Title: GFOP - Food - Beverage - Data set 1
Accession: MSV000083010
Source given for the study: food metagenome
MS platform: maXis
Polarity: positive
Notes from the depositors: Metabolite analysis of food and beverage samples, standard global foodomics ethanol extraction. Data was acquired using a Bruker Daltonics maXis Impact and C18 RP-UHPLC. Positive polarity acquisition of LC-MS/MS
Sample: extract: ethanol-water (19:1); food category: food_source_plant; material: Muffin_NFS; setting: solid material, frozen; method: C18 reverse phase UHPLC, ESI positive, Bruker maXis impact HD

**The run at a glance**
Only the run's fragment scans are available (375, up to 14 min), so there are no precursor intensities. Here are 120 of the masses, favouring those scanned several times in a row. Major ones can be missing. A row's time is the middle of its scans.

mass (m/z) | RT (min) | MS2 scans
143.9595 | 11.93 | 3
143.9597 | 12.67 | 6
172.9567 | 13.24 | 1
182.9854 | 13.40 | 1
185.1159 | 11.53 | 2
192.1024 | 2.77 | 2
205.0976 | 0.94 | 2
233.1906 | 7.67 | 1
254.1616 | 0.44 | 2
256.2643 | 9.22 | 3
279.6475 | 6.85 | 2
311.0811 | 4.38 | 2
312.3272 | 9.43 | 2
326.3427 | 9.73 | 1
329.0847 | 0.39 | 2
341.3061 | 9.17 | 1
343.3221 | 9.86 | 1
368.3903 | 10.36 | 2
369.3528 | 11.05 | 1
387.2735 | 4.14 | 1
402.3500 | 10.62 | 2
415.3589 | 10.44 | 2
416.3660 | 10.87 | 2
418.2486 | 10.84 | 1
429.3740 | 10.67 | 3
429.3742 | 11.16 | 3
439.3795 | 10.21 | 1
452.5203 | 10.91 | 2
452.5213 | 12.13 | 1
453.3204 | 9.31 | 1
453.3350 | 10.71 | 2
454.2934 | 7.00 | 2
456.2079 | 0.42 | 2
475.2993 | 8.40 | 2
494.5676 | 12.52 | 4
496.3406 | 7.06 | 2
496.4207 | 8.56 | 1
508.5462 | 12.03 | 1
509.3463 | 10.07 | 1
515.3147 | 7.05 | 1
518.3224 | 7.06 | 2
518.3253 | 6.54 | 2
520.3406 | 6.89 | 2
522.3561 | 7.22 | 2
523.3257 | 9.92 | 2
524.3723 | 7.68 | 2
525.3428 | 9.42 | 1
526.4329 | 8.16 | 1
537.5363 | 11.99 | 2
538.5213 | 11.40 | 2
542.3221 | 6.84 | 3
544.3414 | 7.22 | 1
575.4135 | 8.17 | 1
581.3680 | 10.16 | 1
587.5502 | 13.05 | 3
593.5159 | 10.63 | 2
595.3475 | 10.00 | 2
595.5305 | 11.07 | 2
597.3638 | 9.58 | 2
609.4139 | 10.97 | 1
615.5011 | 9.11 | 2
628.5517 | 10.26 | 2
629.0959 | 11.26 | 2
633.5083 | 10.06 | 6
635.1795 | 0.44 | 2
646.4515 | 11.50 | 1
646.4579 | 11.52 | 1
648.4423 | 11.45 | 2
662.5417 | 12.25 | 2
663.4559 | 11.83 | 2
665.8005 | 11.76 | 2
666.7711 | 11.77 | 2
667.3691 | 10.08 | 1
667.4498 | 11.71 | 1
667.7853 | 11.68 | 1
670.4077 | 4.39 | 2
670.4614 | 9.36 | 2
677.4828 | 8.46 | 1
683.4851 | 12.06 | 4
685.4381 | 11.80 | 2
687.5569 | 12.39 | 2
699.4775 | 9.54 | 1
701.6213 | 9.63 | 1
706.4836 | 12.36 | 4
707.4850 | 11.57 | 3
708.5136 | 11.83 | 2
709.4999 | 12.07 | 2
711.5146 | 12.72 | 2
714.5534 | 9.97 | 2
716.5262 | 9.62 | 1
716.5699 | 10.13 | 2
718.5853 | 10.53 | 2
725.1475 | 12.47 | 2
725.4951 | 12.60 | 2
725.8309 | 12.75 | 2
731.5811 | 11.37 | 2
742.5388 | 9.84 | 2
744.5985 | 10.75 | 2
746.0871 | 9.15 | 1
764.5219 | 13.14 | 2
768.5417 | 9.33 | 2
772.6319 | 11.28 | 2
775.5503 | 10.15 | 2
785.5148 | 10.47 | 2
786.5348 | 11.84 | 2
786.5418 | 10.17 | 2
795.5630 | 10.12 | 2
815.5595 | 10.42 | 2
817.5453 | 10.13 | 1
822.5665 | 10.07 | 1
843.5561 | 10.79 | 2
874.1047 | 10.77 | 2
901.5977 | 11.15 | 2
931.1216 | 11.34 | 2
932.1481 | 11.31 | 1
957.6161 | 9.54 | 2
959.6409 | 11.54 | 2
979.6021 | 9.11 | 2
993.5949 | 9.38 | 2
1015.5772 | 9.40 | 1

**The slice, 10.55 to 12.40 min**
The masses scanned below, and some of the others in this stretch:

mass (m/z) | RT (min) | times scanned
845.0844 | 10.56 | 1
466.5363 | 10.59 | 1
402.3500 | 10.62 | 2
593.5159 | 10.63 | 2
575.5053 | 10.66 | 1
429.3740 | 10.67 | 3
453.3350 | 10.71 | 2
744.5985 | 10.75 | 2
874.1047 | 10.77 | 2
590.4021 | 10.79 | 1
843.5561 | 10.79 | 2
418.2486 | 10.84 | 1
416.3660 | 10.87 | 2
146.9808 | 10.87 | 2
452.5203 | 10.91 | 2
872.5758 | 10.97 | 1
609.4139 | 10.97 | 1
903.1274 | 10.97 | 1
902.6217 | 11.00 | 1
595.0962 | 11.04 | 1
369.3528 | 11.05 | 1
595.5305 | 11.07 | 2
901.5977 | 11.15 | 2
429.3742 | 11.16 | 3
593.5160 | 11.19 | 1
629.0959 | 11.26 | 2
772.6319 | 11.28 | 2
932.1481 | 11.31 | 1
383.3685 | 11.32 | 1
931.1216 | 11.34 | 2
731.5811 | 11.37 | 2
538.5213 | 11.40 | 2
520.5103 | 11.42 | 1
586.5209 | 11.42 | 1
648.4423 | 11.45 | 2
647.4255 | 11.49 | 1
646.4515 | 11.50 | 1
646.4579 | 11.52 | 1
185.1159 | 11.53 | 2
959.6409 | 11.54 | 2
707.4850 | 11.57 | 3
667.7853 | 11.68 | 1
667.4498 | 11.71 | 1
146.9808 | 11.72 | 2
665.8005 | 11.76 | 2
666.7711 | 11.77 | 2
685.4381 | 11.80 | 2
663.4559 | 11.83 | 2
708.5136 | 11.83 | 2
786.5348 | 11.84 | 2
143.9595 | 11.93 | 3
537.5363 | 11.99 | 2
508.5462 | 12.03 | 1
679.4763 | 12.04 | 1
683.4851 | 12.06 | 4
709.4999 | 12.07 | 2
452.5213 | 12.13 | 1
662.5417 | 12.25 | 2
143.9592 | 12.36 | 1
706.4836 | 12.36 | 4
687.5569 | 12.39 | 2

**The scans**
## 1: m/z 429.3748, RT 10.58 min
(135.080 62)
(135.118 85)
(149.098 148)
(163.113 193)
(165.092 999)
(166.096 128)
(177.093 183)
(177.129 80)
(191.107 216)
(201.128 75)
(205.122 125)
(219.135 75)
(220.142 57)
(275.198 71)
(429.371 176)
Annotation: Best ion formula, uncertain: C29H49O2+. Confidence 0.88. Likely class: Prenol lipids. This scan alone may not settle the call.
Peak assignments: 135.118 C10H15+ | 163.113 C11H15O+ | 165.092 C10H13O2+ | 191.107 C12H15O2+ | 201.128 C14H17O+ | 429.371 C29H49O2+ (precursor)

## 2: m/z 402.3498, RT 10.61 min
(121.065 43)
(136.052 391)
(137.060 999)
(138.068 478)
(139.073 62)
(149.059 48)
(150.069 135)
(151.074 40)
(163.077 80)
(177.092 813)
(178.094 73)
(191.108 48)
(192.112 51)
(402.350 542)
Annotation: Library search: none. Ranked ion formulas (unconfirmed): C23H49NO2P+, score 0.11.

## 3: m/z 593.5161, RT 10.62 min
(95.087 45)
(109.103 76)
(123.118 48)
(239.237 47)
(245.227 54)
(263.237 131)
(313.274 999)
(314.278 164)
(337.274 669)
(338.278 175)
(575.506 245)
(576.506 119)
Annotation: Best ion formula, uncertain: C37H69O5+.
Peak assignments: 95.087 C7H11+ | 109.103 C8H13+ | 123.118 C9H15+ | 245.227 C18H29+ | 263.237 C18H31O+ | 313.274 C19H37O3+ | 337.274 C21H37O3+ | 575.506 C37H67O4+ (loss of H2O)

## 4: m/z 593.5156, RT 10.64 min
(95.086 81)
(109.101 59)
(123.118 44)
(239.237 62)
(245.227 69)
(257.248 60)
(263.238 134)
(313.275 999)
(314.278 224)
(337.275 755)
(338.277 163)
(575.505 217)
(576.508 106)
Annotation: Best ion formula, uncertain: C37H69O5+.
Peak assignments: 95.086 C7H11+ | 109.101 C8H13+ | 123.118 C9H15+ | 239.237 C16H31O+ | 245.227 C18H29+ | 257.248 C16H33O2+ | 263.238 C18H31O+ | 313.275 C19H37O3+ | 337.275 C21H37O3+ | 575.505 C37H67O4+ (loss of H2O)

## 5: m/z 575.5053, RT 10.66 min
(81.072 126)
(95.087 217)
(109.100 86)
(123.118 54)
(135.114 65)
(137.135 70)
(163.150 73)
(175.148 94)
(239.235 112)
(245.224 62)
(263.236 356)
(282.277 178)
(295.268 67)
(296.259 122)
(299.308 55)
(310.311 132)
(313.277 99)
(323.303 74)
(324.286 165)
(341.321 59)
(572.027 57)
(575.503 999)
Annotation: The ion is C37H67O4+. This scan alone may not settle the call.

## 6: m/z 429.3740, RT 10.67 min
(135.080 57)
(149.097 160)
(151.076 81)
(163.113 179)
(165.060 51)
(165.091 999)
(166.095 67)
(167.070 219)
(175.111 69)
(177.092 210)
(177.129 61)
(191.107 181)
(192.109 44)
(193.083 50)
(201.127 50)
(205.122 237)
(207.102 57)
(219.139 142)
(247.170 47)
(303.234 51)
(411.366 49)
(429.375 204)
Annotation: Best ion formula, uncertain: C29H49O2+. Confidence 0.58.
Peak assignments: 135.080 C9H11O+ | 149.097 C10H13O+ | 151.076 C9H11O2+ | 163.113 C11H15O+ | 165.091 C10H13O2+ | 177.092 C11H13O2+ | 191.107 C12H15O2+ | 201.127 C14H17O+ | 205.122 C13H17O2+ | 219.139 C14H19O2+ | 247.170 C16H23O2+ (loss of C13H26) | 303.234 C20H31O2+ (loss of C9H18) | 429.375 C29H49O2+ (precursor)

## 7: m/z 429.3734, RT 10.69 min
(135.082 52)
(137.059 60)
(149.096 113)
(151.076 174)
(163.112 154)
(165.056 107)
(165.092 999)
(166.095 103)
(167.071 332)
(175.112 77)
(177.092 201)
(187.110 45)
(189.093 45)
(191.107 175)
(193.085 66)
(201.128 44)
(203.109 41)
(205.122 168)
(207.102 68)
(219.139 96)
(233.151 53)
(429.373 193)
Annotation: Best ion formula, uncertain: C29H49O2+. Confidence 0.58.
Peak assignments: 135.082 C9H11O+ | 149.096 C10H13O+ | 151.076 C9H11O2+ | 163.112 C11H15O+ | 165.092 C10H13O2+ | 175.112 C12H15O+ | 177.092 C11H13O2+ | 189.093 C12H13O2+ | 191.107 C12H15O2+ | 201.128 C14H17O+ | 219.139 C14H19O2+ | 429.373 C29H49O2+ (precursor)

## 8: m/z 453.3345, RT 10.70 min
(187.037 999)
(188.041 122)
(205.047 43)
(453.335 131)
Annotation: Best ion formula, uncertain: C28H46NaO3+. Confidence 0.58.
Ranked candidates for C28H46O3 [M+Na]+: Cc1c(O)cc2c(c1C=O)OC(C)(CCCC(C)CCCC(C)CCCC(C)C)CC2 (11%) | Cc1cc(O)c(C=O)c2c1OC(C)(CCCC(C)CCCC(C)CCCC(C)C)CC2 (10%) | CC(=O)c1c(O)ccc2c1OC(C)(CCCC(C)CCCC(C)CCCC(C)C)CC2 (6%) | CC(=O)c1cc2c(cc1O)OC(C)(CCCC(C)CCCC(C)CCCC(C)C)CC2 (4%) | none of these (69%)
Peak assignments: 187.037 C9H8NaO3+ | 453.335 C28H46NaO3+ (precursor)

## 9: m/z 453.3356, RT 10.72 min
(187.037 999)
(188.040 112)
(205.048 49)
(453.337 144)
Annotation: Best ion formula, uncertain: C28H46NaO3+. Confidence 0.58.
Ranked candidates for C28H46O3 [M+Na]+: Cc1c(O)cc2c(c1C=O)OC(C)(CCCC(C)CCCC(C)CCCC(C)C)CC2 (11%) | Cc1cc(O)c(C=O)c2c1OC(C)(CCCC(C)CCCC(C)CCCC(C)C)CC2 (10%) | CC(=O)c1c(O)ccc2c1OC(C)(CCCC(C)CCCC(C)CCCC(C)C)CC2 (6%) | CC(=O)c1cc2c(cc1O)OC(C)(CCCC(C)CCCC(C)CCCC(C)C)CC2 (4%) | none of these (69%)
Peak assignments: 187.037 C9H8NaO3+ | 453.337 C28H46NaO3+ (precursor)

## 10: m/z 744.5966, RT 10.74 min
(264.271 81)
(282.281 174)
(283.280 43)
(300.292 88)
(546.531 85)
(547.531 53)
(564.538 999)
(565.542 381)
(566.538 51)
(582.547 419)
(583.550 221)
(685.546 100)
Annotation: Lipid HexCer 36:1;O3 (C42H81NO9, [M+H]+); chains and positions are not fixed. Confidence 0.98.
Peak assignments: 264.271 C18H34N+ | 282.281 C18H36NO+ | 564.538 C36H70NO3+ (loss of C6H12O6) | 582.547 C36H72NO4+ (loss of C6H10O5)

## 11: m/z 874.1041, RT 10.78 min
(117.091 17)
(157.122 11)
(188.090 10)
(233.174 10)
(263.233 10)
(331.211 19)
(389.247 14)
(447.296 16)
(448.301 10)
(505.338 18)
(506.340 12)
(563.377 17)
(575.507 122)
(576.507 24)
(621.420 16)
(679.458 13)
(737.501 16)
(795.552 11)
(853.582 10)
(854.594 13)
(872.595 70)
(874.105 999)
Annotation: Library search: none. No formula scored well. Fragments with one fitting formula: 117.091 C6H13O2+.

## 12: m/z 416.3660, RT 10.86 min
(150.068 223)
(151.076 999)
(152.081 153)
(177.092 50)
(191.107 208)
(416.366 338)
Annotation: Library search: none. Ranked ion formulas (unconfirmed): C24H51NO2P+, score 0.17.

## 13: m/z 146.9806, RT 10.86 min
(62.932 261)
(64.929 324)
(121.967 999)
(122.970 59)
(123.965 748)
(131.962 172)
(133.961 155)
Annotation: Reads as inorganic or metal-containing ion. Confidence 0.80.

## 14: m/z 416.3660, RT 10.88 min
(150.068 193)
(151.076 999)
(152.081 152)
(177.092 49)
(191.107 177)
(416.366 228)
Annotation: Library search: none. Ranked ion formulas (unconfirmed): C24H51NO2P+, score 0.16.

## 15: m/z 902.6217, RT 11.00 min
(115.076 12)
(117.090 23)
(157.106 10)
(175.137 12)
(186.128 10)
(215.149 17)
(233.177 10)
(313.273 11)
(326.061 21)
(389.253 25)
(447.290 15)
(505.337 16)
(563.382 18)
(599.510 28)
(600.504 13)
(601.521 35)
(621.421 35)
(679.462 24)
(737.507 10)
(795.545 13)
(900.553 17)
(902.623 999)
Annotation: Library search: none. No formula scored well. Fragments with one fitting formula: 115.076 C6H11O2+.

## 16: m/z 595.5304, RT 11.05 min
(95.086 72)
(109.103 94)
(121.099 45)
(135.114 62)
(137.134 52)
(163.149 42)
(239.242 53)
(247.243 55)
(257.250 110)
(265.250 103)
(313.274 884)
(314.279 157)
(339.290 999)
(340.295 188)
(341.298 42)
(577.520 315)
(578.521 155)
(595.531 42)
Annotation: Best ion formula, uncertain: C37H71O5+.
Peak assignments: 95.086 C7H11+ | 137.134 C10H17+ | 163.149 C12H19+ | 247.243 C18H31+ | 313.274 C19H37O3+ | 339.290 C21H39O3+ | 577.520 C37H69O4+ (loss of H2O) | 595.531 C37H71O5+ (precursor)

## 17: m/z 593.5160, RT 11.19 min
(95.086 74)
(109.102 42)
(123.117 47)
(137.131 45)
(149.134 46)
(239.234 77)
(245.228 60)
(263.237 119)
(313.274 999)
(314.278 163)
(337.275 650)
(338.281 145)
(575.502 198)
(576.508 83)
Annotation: Best ion formula, uncertain: C37H69O5+.
Peak assignments: 95.086 C7H11+ | 109.102 C8H13+ | 123.117 C9H15+ | 149.134 C11H17+ | 245.228 C18H29+ | 313.274 C19H37O3+ | 337.275 C21H37O3+

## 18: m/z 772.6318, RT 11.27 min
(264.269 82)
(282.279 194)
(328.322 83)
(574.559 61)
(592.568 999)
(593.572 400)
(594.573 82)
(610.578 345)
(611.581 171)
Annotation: C44H86NO9+; most likely C44H85NO9 as [M+H]+. No structure assigned. Confidence 0.99.
Peak assignments: 264.269 C18H34N+ | 282.279 C18H36NO+ | 328.322 C20H42NO2+ | 574.559 C38H72NO2+ (loss of C6H14O7) | 592.568 C38H74NO3+ (loss of C6H12O6) | 610.578 C38H76NO4+ (loss of C6H10O5)

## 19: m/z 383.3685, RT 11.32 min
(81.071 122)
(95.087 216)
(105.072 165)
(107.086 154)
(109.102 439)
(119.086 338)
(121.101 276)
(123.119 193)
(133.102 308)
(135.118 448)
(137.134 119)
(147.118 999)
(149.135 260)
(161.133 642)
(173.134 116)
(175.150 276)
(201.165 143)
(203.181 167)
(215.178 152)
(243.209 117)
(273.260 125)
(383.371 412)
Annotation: The ion is C28H47+. Confidence 1.00. Likely class: Steroids and steroid derivatives.
Peak assignments: 81.071 C6H9+ | 107.086 C8H11+ | 109.102 C8H13+ | 119.086 C9H11+ | 121.101 C9H13+ | 133.102 C10H13+ | 135.118 C10H15+ | 147.118 C11H15+ | 161.133 C12H17+ | 173.134 C13H17+ | 201.165 C15H21+ (loss of C13H26) | 273.260 C20H33+ (loss of C8H14) | 383.371 C28H47+ (precursor)

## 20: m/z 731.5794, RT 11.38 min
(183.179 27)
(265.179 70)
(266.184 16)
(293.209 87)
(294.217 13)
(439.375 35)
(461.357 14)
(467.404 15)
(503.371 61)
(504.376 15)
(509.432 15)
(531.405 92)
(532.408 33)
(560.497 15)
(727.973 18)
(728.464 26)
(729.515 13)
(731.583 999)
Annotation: Best ion formula, uncertain: C43H80NaO7+.
Peak assignments: 265.179 C14H26NaO3+ | 293.209 C16H30NaO3+ | 503.371 C29H52NaO5+ | 531.405 C31H56NaO5+ | 560.497 C40H64O+• | 731.583 C43H80NaO7+ (precursor)

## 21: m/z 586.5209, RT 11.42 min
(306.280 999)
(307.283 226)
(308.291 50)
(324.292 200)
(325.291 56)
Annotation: C38H68NO3+; most likely C38H67NO3 as [M+H]+. No structure assigned. Confidence 0.88.
Ranked candidates for C38H67NO3 [M+H]+: CCCCCC=CCC=CCCCCCCCC(=O)NCCOC(=O)CCCCCCCC=CCC=CCCCCC (in silico) (17%) | CCCCCC=CCC=CCCCCCCCC(=O)N(CCO)C(=O)CCCCCCCC=CCC=CCCCCC (14%) | none of these (69%)
Peak assignments: 306.280 C20H36NO+ | 324.292 C20H38NO2+ | 325.291 C24H37+

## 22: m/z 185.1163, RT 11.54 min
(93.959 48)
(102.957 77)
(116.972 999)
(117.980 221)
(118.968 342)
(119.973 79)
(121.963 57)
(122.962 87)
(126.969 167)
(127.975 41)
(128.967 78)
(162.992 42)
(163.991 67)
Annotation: Reads as inorganic or metal-containing ion. Confidence 0.80.

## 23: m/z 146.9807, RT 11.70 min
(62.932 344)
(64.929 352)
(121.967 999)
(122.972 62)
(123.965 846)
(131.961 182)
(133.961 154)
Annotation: Reads as inorganic or metal-containing ion. Confidence 0.80.

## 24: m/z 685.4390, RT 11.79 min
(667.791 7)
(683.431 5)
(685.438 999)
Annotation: The ion is C42H63NaO4P+. Another ion of the same compound would help confirm this.

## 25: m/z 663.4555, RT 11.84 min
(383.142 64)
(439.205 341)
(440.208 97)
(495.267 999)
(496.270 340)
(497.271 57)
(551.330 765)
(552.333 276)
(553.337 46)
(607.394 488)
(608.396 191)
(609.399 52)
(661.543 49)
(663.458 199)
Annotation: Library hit: Tris(2,4-di-tert-butylphenyl)phosphate; C42H63O4P; [M+H]+; CC(C)(C)c1ccc(OP(=O)(Oc2ccc(C(C)(C)C)cc2C(C)(C)C)Oc2ccc(C(C)(C)C)cc2C(C)(C)C)c(C(C)(C)C)c1.
Peak assignments: 383.142 C22H24O4P+ | 439.205 C26H32O4P+ | 495.267 C30H40O4P+ (loss of C12H24) | 551.330 C34H48O4P+ (loss of C8H16) | 607.394 C38H56O4P+ (loss of C4H8) | 663.458 C42H64O4P+ (precursor)

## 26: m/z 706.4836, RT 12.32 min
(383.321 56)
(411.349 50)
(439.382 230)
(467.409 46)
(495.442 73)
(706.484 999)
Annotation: A weak lead: PS 31:0, C37H72NO10P, [M+H-H2O]+. What was isolated is the M+2 isotope of that ion. Confidence 0.51.

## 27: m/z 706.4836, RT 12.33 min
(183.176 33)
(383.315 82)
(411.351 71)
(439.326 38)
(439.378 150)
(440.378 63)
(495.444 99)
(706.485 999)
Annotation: Best ion formula, uncertain: C37H71NO9P+. What was isolated is the M+2 isotope of that ion.

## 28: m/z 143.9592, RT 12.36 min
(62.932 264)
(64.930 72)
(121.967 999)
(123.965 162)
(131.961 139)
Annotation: Reads as inorganic or metal-containing ion. Confidence 0.80.

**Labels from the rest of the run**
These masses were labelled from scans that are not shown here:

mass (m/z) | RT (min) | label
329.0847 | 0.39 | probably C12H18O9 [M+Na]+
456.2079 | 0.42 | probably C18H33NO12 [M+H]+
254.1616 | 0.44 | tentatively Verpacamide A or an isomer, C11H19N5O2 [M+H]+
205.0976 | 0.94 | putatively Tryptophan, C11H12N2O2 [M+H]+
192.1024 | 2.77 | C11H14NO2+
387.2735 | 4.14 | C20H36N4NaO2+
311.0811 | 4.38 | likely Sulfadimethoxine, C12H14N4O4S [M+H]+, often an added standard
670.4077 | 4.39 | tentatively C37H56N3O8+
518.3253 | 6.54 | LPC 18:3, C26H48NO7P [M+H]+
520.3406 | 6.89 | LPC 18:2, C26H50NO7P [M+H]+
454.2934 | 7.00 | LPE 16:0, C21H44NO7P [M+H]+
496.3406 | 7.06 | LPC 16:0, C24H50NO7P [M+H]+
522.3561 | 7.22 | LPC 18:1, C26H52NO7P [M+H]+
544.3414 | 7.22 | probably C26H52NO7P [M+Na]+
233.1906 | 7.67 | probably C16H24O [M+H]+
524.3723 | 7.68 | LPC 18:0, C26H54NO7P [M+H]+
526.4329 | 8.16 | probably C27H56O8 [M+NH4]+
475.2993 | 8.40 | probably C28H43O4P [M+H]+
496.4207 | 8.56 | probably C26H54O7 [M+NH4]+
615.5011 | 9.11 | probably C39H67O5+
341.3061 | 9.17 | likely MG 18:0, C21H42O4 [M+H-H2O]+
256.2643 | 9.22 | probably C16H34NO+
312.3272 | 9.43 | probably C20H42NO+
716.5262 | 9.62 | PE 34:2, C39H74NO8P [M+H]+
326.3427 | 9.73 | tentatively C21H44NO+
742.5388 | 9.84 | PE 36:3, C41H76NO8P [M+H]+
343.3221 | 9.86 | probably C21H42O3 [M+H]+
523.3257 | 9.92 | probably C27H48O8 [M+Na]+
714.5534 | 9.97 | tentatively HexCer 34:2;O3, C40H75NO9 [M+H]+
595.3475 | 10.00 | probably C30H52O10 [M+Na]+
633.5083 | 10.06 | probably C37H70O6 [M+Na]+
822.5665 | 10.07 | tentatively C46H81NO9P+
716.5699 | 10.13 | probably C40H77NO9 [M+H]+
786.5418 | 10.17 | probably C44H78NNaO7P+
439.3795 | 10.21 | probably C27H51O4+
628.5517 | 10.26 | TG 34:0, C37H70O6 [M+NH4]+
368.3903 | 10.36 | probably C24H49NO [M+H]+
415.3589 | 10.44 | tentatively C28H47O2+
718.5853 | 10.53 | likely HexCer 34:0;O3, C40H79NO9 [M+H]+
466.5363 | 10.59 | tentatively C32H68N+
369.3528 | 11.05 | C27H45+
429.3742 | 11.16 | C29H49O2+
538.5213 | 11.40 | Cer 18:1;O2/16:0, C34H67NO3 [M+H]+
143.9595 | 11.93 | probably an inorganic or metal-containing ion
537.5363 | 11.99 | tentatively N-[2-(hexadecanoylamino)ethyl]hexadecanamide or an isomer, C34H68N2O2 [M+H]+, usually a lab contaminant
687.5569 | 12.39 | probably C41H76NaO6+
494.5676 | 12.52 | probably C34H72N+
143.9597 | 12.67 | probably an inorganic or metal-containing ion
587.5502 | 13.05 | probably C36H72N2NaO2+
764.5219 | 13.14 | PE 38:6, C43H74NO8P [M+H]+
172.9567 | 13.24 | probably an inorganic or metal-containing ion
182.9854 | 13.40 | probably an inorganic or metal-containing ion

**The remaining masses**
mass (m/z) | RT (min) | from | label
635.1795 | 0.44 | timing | probably [2M+Na]+ of the molecule that gives 329.0847 (C12H18O9)
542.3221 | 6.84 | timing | probably [M+Na]+ of the molecule that gives 520.3406 (LPC 18:2)
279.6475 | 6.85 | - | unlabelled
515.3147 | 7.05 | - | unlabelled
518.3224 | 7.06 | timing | probably [M+Na]+ of the molecule that gives 496.3406 (LPC 16:0)
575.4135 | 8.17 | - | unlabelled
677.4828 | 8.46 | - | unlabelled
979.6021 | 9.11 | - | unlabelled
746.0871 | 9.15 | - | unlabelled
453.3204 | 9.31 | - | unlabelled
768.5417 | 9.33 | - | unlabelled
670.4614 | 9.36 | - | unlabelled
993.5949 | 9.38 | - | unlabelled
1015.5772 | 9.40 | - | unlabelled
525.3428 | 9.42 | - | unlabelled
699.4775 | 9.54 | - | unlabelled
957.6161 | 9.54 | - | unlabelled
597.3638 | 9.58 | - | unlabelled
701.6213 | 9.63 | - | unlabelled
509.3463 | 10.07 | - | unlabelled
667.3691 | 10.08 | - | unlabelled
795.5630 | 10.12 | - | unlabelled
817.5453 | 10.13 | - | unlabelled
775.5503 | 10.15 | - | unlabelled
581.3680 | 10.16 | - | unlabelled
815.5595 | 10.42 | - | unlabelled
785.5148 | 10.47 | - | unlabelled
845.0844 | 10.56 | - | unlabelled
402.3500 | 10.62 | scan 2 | unlabelled
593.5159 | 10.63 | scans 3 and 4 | tentatively C37H69O5+
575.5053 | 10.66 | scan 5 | probably C37H67O4+
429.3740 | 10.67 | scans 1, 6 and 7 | tentatively C29H49O2+
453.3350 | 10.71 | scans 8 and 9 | tentatively C28H46NaO3+
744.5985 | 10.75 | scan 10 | HexCer 36:1;O3, C42H81NO9 [M+H]+
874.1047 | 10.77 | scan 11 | unlabelled
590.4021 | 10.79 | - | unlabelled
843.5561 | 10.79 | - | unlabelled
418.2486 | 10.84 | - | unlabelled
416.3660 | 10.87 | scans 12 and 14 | unlabelled
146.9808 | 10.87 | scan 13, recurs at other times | probably an inorganic or metal-containing ion (perhaps background, or a peak's tail)
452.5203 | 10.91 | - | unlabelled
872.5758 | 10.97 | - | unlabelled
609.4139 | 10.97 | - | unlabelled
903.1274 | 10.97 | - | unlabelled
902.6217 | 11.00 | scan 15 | unlabelled
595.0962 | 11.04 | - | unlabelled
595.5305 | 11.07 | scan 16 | tentatively C37H71O5+
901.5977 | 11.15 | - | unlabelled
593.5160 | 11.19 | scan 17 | tentatively C37H69O5+
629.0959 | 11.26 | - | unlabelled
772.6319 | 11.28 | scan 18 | probably C44H85NO9 [M+H]+
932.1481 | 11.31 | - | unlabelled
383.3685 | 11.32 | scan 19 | C28H47+
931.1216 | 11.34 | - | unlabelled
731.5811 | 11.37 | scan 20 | tentatively C43H80NaO7+
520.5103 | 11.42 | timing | probably [M+H-H2O]+ of the molecule that gives 538.5213 (Cer 18:1;O2/16:0)
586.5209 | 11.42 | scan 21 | probably C38H67NO3 [M+H]+
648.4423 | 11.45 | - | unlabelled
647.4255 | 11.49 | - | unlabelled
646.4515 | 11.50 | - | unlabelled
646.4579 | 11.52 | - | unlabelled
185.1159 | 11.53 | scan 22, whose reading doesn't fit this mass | unlabelled
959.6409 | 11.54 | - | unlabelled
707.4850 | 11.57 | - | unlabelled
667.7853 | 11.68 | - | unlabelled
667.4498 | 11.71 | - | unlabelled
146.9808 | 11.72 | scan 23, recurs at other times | probably an inorganic or metal-containing ion (perhaps background, or a peak's tail)
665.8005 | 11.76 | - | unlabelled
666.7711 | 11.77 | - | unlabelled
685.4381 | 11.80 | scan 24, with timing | probably [M+Na]+ of the molecule that gives 663.4559 (putatively Tris(2,4-di-tert-butylphenyl)phosphate), usually a lab contaminant
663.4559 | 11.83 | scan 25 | putatively Tris(2,4-di-tert-butylphenyl)phosphate, C42H63O4P [M+H]+, usually a lab contaminant
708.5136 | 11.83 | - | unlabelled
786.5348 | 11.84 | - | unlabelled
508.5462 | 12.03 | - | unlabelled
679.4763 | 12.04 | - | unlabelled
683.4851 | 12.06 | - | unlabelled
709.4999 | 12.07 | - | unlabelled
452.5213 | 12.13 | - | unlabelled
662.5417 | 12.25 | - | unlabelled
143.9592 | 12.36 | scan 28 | probably an inorganic or metal-containing ion
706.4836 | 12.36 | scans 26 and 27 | perhaps an isotope peak of C37H71NO9P+
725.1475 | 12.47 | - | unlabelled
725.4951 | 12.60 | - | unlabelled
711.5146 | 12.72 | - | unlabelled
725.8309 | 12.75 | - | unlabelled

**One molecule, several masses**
- At 0.39 min, 2 masses probably come from one molecule, C12H18O9: 329.0847 [M+Na]+ and 635.1795 [2M+Na]+.
- At 6.89 min, 2 masses probably come from one molecule, LPC 18:2 (C26H50NO7P): 520.3406 [M+H]+ and 542.3221 [M+Na]+.
- At 7.06 min, 2 masses probably come from one molecule, LPC 16:0 (C24H50NO7P): 496.3406 [M+H]+ and 518.3224 [M+Na]+.
- At 11.40 min, 2 masses probably come from one molecule, Cer 18:1;O2/16:0 (C34H67NO3): 538.5213 [M+H]+ and 520.5103 [M+H-H2O]+.
- At 11.83 min, 2 masses probably come from one molecule, putatively Tris(2,4-di-tert-butylphenyl)phosphate (C42H63O4P), usually a lab contaminant: 663.4559 [M+H]+ and 685.4381 [M+Na]+.